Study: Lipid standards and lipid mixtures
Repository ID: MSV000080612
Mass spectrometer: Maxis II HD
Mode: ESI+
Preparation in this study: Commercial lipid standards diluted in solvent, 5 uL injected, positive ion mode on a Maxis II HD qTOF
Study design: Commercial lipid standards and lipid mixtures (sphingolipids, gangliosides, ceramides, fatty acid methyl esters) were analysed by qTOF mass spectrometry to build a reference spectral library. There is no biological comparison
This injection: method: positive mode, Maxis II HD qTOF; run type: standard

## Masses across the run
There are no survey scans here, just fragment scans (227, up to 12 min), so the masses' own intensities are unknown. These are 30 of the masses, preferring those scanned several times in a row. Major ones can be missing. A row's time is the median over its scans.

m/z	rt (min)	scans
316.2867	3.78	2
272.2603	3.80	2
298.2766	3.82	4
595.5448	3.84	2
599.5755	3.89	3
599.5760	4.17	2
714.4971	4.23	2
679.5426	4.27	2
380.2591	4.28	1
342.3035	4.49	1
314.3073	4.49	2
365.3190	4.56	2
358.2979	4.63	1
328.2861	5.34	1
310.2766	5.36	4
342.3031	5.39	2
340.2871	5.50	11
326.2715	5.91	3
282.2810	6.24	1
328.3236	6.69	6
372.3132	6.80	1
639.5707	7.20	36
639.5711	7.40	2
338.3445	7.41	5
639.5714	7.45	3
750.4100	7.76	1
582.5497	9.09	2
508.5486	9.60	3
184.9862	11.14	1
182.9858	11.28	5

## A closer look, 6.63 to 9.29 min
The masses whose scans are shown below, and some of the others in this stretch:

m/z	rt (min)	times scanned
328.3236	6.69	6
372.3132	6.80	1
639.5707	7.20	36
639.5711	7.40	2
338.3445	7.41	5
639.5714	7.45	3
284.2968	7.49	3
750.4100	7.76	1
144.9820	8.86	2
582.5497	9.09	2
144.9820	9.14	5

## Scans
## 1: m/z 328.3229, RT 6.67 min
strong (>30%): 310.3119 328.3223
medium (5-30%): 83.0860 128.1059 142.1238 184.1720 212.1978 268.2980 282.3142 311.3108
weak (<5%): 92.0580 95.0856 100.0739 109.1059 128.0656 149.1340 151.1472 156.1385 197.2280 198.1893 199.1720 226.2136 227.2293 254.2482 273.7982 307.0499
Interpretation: C20H42NO2+; most likely C20H41NO2 as [M+H]+. No structure assigned. Estimated probability 0.79.
Fragment ions:
  m/z 83.0860 C6H11+
  m/z 128.1059 C7H14NO+
  m/z 142.1238 C8H16NO+
  m/z 156.1385 C9H18NO+
  m/z 268.2980 C18H38N+ (C2H4O2 lost)
  m/z 282.3142 C19H40N+ (CH2O2 lost)
  m/z 310.3119 C20H40NO+ (H2O lost)
  m/z 328.3223 C20H42NO2+ (precursor)

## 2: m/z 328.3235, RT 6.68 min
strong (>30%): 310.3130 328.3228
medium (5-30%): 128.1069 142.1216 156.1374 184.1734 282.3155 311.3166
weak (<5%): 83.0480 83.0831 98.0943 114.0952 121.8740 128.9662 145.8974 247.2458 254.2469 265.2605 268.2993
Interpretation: C20H42NO2+; most likely C20H41NO2 as [M+H]+. No structure assigned. Estimated probability 0.90.
Structure candidates for C20H41NO2 [M+H]+, most likely first:
  6-(tetradecylamino)hexanoic acid, CCCCCCCCCCCCCCNCCCCCC(=O)O, p=0.37
  not listed, p=0.63
Fragment ions:
  m/z 128.1069 C7H14NO+
  m/z 142.1216 C8H16NO+
  m/z 156.1374 C9H18NO+
  m/z 282.3155 C19H40N+ (CH2O2 lost)
  m/z 310.3130 C20H40NO+ (H2O lost)
  m/z 328.3228 C20H42NO2+ (precursor)

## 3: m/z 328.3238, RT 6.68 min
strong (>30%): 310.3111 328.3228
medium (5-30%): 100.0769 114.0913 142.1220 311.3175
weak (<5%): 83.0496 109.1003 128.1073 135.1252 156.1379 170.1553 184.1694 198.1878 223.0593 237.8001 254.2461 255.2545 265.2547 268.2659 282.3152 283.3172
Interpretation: C20H42NO2+; most likely C20H41NO2 as [M+H]+. No structure assigned. Estimated probability 0.82.
Structure candidates for C20H41NO2 [M+H]+, most likely first:
  2-hydroxy-N,N-dimethyloctadecanamide, CCCCCCCCCCCCCCCCC(O)C(=O)N(C)C, p=0.24
  not listed, p=0.76
Fragment ions:
  m/z 100.0769 C5H10NO+
  m/z 114.0913 C6H12NO+
  m/z 128.1073 C7H14NO+
  m/z 142.1220 C8H16NO+
  m/z 254.2461 C16H32NO+ (C4H10O lost)
  m/z 310.3111 C20H40NO+ (H2O lost)
  m/z 328.3228 C20H42NO2+ (precursor)

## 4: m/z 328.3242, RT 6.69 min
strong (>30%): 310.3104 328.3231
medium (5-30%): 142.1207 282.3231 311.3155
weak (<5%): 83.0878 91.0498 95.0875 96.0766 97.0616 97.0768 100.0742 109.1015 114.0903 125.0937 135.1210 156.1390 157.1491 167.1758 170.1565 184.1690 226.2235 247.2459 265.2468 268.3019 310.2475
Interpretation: Ion formula probably C20H42NO2+. Estimated probability 0.88.
Fragment ions:
  m/z 184.1690 C11H22NO+
  m/z 268.3019 C18H38N+ (C2H4O2 lost)
  m/z 310.3104 C20H40NO+ (H2O lost)
  m/z 328.3231 C20H42NO2+ (precursor)

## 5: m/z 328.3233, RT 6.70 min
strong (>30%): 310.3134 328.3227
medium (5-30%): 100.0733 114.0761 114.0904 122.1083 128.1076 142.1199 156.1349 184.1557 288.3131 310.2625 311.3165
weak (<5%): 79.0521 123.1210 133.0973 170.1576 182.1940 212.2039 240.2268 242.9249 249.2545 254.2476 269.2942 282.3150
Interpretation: Composition C20H42NO2+; not identified further. Estimated probability 0.96.
Structure candidates for C20H41NO2 [M+H]+, most likely first:
  6-(tetradecylamino)hexanoic acid, CCCCCCCCCCCCCCNCCCCCC(=O)O, p=0.13
  not listed, p=0.87
Fragment ions:
  m/z 114.0904 C6H12NO+
  m/z 128.1076 C7H14NO+
  m/z 310.3134 C20H40NO+ (H2O lost)
  m/z 328.3227 C20H42NO2+ (precursor)

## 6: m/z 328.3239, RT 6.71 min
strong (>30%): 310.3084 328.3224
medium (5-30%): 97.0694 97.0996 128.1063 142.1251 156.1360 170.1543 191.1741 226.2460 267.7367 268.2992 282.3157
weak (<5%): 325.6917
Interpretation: [M+H]+ of C20H41NO2; a weak lead is 6-(tetradecylamino)hexanoic acid, CCCCCCCCCCCCCCNCCCCCC(=O)O or something close to it. Estimated probability 0.59.
Fragment ions:
  m/z 128.1063 C7H14NO+
  m/z 170.1543 C10H20NO+
  m/z 268.2992 C18H38N+ (C2H4O2 lost)
  m/z 282.3157 C19H40N+ (CH2O2 lost)
  m/z 310.3084 C20H40NO+ (H2O lost)
  m/z 328.3224 C20H42NO2+ (precursor)

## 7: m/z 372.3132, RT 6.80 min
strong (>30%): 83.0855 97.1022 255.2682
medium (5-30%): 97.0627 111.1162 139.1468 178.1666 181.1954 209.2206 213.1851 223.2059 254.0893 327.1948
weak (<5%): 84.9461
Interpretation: Composition C21H42NO4+; not identified further. Estimated probability 0.95.
Fragment ions:
  m/z 83.0855 C6H11+
  m/z 97.1022 C7H13+
  m/z 111.1162 C8H15+
  m/z 139.1468 C10H19+
  m/z 181.1954 C13H25+
  m/z 213.1851 C13H25O2+
  m/z 223.2059 C15H27O+
  m/z 255.2682 C17H35O+

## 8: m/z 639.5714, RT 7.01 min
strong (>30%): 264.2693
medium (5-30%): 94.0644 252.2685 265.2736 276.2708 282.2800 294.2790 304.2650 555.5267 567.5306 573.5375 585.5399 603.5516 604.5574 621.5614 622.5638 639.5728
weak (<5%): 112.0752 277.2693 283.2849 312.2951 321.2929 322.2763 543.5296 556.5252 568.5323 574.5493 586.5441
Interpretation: C38H75N2O5+; most likely C38H74N2O5 as [M+H]+. No structure assigned. Estimated probability 0.93.
Fragment ions:
  m/z 94.0644 C6H8N+
  m/z 252.2685 C17H34N+
  m/z 264.2693 C18H34N+
  m/z 276.2708 C19H34N+
  m/z 282.2800 C18H36NO+
  m/z 294.2790 C19H36NO+
  m/z 304.2650 C20H34NO+
  m/z 322.2763 C20H36NO2+
  m/z 543.5296 C36H67N2O+
  m/z 555.5267 C37H67N2O+
  m/z 573.5375 C37H69N2O2+
  m/z 585.5399 C38H69N2O2+ (3 H2O lost)
  m/z 603.5516 C38H71N2O3+ (2 H2O lost)
  m/z 621.5614 C38H73N2O4+ (H2O lost)
  m/z 639.5728 C38H75N2O5+ (precursor)

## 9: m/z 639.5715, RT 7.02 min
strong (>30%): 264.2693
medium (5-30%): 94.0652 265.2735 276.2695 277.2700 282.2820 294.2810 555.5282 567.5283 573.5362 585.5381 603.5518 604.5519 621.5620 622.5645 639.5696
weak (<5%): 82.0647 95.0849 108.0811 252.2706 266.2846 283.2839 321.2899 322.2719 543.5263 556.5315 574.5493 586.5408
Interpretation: C38H75N2O5+; most likely C38H74N2O5 as [M+H]+. No structure assigned. Estimated probability 0.93.
Fragment ions:
  m/z 82.0647 C5H8N+
  m/z 94.0652 C6H8N+
  m/z 252.2706 C17H34N+
  m/z 264.2693 C18H34N+
  m/z 276.2695 C19H34N+
  m/z 282.2820 C18H36NO+
  m/z 294.2810 C19H36NO+
  m/z 543.5263 C36H67N2O+
  m/z 555.5282 C37H67N2O+
  m/z 567.5283 C38H67N2O+
  m/z 573.5362 C37H69N2O2+
  m/z 585.5381 C38H69N2O2+ (3 H2O lost)
  m/z 603.5518 C38H71N2O3+ (2 H2O lost)
  m/z 621.5620 C38H73N2O4+ (H2O lost)
  m/z 639.5696 C38H75N2O5+ (precursor)

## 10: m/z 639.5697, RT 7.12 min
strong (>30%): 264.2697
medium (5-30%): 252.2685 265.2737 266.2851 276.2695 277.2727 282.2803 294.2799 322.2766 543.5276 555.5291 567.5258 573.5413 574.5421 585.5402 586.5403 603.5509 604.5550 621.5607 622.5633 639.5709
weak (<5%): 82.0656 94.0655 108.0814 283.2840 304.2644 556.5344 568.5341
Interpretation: C38H75N2O5+; most likely C38H74N2O5 as [M+H]+. No structure assigned. Estimated probability 0.93.
Fragment ions:
  m/z 82.0656 C5H8N+
  m/z 94.0655 C6H8N+
  m/z 252.2685 C17H34N+
  m/z 264.2697 C18H34N+
  m/z 266.2851 C18H36N+
  m/z 276.2695 C19H34N+
  m/z 282.2803 C18H36NO+
  m/z 294.2799 C19H36NO+
  m/z 322.2766 C20H36NO2+
  m/z 543.5276 C36H67N2O+
  m/z 555.5291 C37H67N2O+
  m/z 567.5258 C38H67N2O+
  m/z 585.5402 C38H69N2O2+ (3 H2O lost)
  m/z 586.5403 C35H72NO5+ (C3H3N lost)
  m/z 603.5509 C38H71N2O3+ (2 H2O lost)
  m/z 621.5607 C38H73N2O4+ (H2O lost)
  m/z 639.5709 C38H75N2O5+ (precursor)

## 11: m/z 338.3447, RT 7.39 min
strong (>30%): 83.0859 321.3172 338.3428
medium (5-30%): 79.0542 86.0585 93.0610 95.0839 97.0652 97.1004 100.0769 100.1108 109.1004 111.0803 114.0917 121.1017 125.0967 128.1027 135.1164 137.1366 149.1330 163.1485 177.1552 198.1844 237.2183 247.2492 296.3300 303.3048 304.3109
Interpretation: A weak lead: FA 22:1 amide, C22H43NO, [M+H]+. Estimated probability 0.61.
Fragment ions:
  m/z 79.0542 C6H7+
  m/z 83.0859 C6H11+
  m/z 97.0652 C6H9O+
  m/z 97.1004 C7H13+
  m/z 100.0769 C5H10NO+
  m/z 100.1108 C6H14N+
  m/z 109.1004 C8H13+
  m/z 111.0803 C7H11O+
  m/z 114.0917 C6H12NO+
  m/z 121.1017 C9H13+
  m/z 125.0967 C8H13O+
  m/z 135.1164 C10H15+
  m/z 149.1330 C11H17+
  m/z 163.1485 C12H19+
  m/z 198.1844 C12H24NO+
  m/z 296.3300 C20H42N+ (C2H2O lost)
  m/z 303.3048 C22H39+ (H2O + NH3 lost)
  m/z 321.3172 C22H41O+ (NH3 lost)
  m/z 338.3428 C22H44NO+ (precursor)

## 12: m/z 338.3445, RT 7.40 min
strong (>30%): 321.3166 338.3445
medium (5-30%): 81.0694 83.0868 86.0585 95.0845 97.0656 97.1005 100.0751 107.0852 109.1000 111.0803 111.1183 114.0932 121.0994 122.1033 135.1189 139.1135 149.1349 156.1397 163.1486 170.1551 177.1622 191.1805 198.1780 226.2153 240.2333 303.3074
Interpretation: A weak lead: FA 22:1 amide, C22H43NO, [M+H]+. Estimated probability 0.58.
Fragment ions:
  m/z 81.0694 C6H9+
  m/z 83.0868 C6H11+
  m/z 95.0845 C7H11+
  m/z 97.0656 C6H9O+
  m/z 97.1005 C7H13+
  m/z 100.0751 C5H10NO+
  m/z 107.0852 C8H11+
  m/z 109.1000 C8H13+
  m/z 111.0803 C7H11O+
  m/z 111.1183 C8H15+
  m/z 156.1397 C9H18NO+
  m/z 163.1486 C12H19+
  m/z 170.1551 C10H20NO+
  m/z 226.2153 C14H28NO+
  m/z 240.2333 C15H30NO+ (C7H14 lost)
  m/z 303.3074 C22H39+ (H2O + NH3 lost)
  m/z 321.3166 C22H41O+ (NH3 lost)
  m/z 338.3445 C22H44NO+ (precursor)

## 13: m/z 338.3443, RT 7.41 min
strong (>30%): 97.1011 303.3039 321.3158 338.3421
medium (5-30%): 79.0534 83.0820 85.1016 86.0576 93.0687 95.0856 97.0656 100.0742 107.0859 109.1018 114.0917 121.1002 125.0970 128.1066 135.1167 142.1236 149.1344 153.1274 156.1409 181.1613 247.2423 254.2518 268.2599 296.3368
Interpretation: A weak lead: FA 22:1 amide, C22H43NO, [M+H]+. Estimated probability 0.55.
Fragment ions:
  m/z 79.0534 C6H7+
  m/z 85.1016 C6H13+
  m/z 93.0687 C7H9+
  m/z 95.0856 C7H11+
  m/z 97.0656 C6H9O+
  m/z 97.1011 C7H13+
  m/z 107.0859 C8H11+
  m/z 109.1018 C8H13+
  m/z 114.0917 C6H12NO+
  m/z 121.1002 C9H13+
  m/z 125.0970 C8H13O+
  m/z 128.1066 C7H14NO+
  m/z 135.1167 C10H15+
  m/z 142.1236 C8H16NO+
  m/z 153.1274 C10H17O+
  m/z 303.3039 C22H39+ (H2O + NH3 lost)
  m/z 321.3158 C22H41O+ (NH3 lost)
  m/z 338.3421 C22H44NO+ (precursor)

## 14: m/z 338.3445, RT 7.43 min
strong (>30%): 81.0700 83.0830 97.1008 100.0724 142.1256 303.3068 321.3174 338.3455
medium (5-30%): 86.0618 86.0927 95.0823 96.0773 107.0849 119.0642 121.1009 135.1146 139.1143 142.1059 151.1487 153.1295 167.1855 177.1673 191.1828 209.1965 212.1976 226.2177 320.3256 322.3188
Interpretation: Composition C22H44NO+; not identified further. Much of the strong signal is not assigned to this ion.

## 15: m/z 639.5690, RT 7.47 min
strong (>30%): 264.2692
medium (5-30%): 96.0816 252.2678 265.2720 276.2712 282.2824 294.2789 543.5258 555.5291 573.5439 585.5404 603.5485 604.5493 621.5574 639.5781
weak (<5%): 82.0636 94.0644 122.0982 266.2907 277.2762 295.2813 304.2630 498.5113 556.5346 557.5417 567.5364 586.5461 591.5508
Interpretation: C38H75N2O5+; most likely C38H74N2O5 as [M+H]+. No structure assigned. Estimated probability 0.92.
Fragment ions:
  m/z 96.0816 C6H10N+
  m/z 252.2678 C17H34N+
  m/z 264.2692 C18H34N+
  m/z 276.2712 C19H34N+
  m/z 294.2789 C19H36NO+
  m/z 543.5258 C36H67N2O+
  m/z 555.5291 C37H67N2O+
  m/z 557.5417 C37H69N2O+
  m/z 573.5439 C35H73O5+ (C3H2N2 lost)
  m/z 585.5404 C38H69N2O2+ (3 H2O lost)
  m/z 603.5485 C38H71N2O3+ (2 H2O lost)
  m/z 621.5574 C38H73N2O4+ (H2O lost)

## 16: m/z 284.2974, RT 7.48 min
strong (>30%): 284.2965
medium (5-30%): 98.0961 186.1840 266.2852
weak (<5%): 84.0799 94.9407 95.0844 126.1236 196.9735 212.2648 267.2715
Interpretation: C18H38NO+; most likely C18H37NO as [M+H]+. No structure assigned. Estimated probability 0.94.
Fragment ions:
  m/z 84.0799 C5H10N+
  m/z 95.0844 C7H11+
  m/z 98.0961 C6H12N+
  m/z 186.1840 C11H24NO+ (C7H14 lost)
  m/z 266.2852 C18H36N+ (H2O lost)
  m/z 284.2965 C18H38NO+ (precursor)

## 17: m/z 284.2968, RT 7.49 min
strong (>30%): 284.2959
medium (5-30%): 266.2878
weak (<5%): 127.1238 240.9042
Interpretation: Composition C18H38NO+; not identified further.

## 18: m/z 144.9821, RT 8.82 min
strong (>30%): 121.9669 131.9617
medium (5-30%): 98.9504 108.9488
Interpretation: Ion formula probably C2H7ClO3P+. Much of the strong signal is not assigned to this ion.

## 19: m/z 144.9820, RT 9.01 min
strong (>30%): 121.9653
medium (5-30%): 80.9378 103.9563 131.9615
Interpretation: Reads as inorganic or metal-containing ion. Estimated probability 0.80.

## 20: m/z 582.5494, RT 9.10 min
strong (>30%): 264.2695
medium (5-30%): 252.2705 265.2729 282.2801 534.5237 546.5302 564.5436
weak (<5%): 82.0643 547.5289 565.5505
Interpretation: [M+H]+ of Cer 36:1;O3, C36H71NO4. Estimated probability 0.91.
Fragment ions:
  m/z 82.0643 C5H8N+
  m/z 252.2705 C17H34N+
  m/z 264.2695 C18H34N+
  m/z 282.2801 C18H36NO+
  m/z 534.5237 C35H68NO2+ (CH4O2 lost)
  m/z 546.5302 C36H68NO2+ (2 H2O lost)

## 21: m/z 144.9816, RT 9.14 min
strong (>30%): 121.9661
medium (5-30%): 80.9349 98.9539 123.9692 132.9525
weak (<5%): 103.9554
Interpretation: Reads as inorganic or metal-containing ion. A better scan would help confirm this. Estimated probability 0.66.

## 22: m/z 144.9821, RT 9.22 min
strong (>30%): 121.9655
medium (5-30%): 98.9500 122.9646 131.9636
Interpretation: Reads as inorganic or metal-containing ion. A better scan would help confirm this. Estimated probability 0.78.

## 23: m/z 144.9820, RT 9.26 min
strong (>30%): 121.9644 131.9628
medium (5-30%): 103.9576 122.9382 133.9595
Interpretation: Reads as inorganic or metal-containing ion. Estimated probability 0.80.

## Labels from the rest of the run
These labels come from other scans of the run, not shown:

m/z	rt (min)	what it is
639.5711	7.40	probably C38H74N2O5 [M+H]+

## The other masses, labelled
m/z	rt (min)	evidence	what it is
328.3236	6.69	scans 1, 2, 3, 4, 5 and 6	tentatively 6-(tetradecylamino)hexanoic acid or an isomer, C20H41NO2 [M+H]+, usually a lab contaminant
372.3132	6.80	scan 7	C21H42NO4+
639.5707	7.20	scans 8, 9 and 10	probably C38H74N2O5 [M+H]+
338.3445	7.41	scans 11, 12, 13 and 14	tentatively FA 22:1 amide, C22H43NO [M+H]+, usually a lab contaminant
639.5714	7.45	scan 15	probably C38H74N2O5 [M+H]+
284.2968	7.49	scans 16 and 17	probably C18H37NO [M+H]+
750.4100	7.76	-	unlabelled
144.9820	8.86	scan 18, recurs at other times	tentatively C2H7ClO3P+ (the spectrum may be mixed) (perhaps background, or a peak's tail)
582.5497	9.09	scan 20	Cer 36:1;O3, C36H71NO4 [M+H]+
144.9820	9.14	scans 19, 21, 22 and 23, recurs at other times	probably an inorganic or metal-containing ion (perhaps background, or a peak's tail)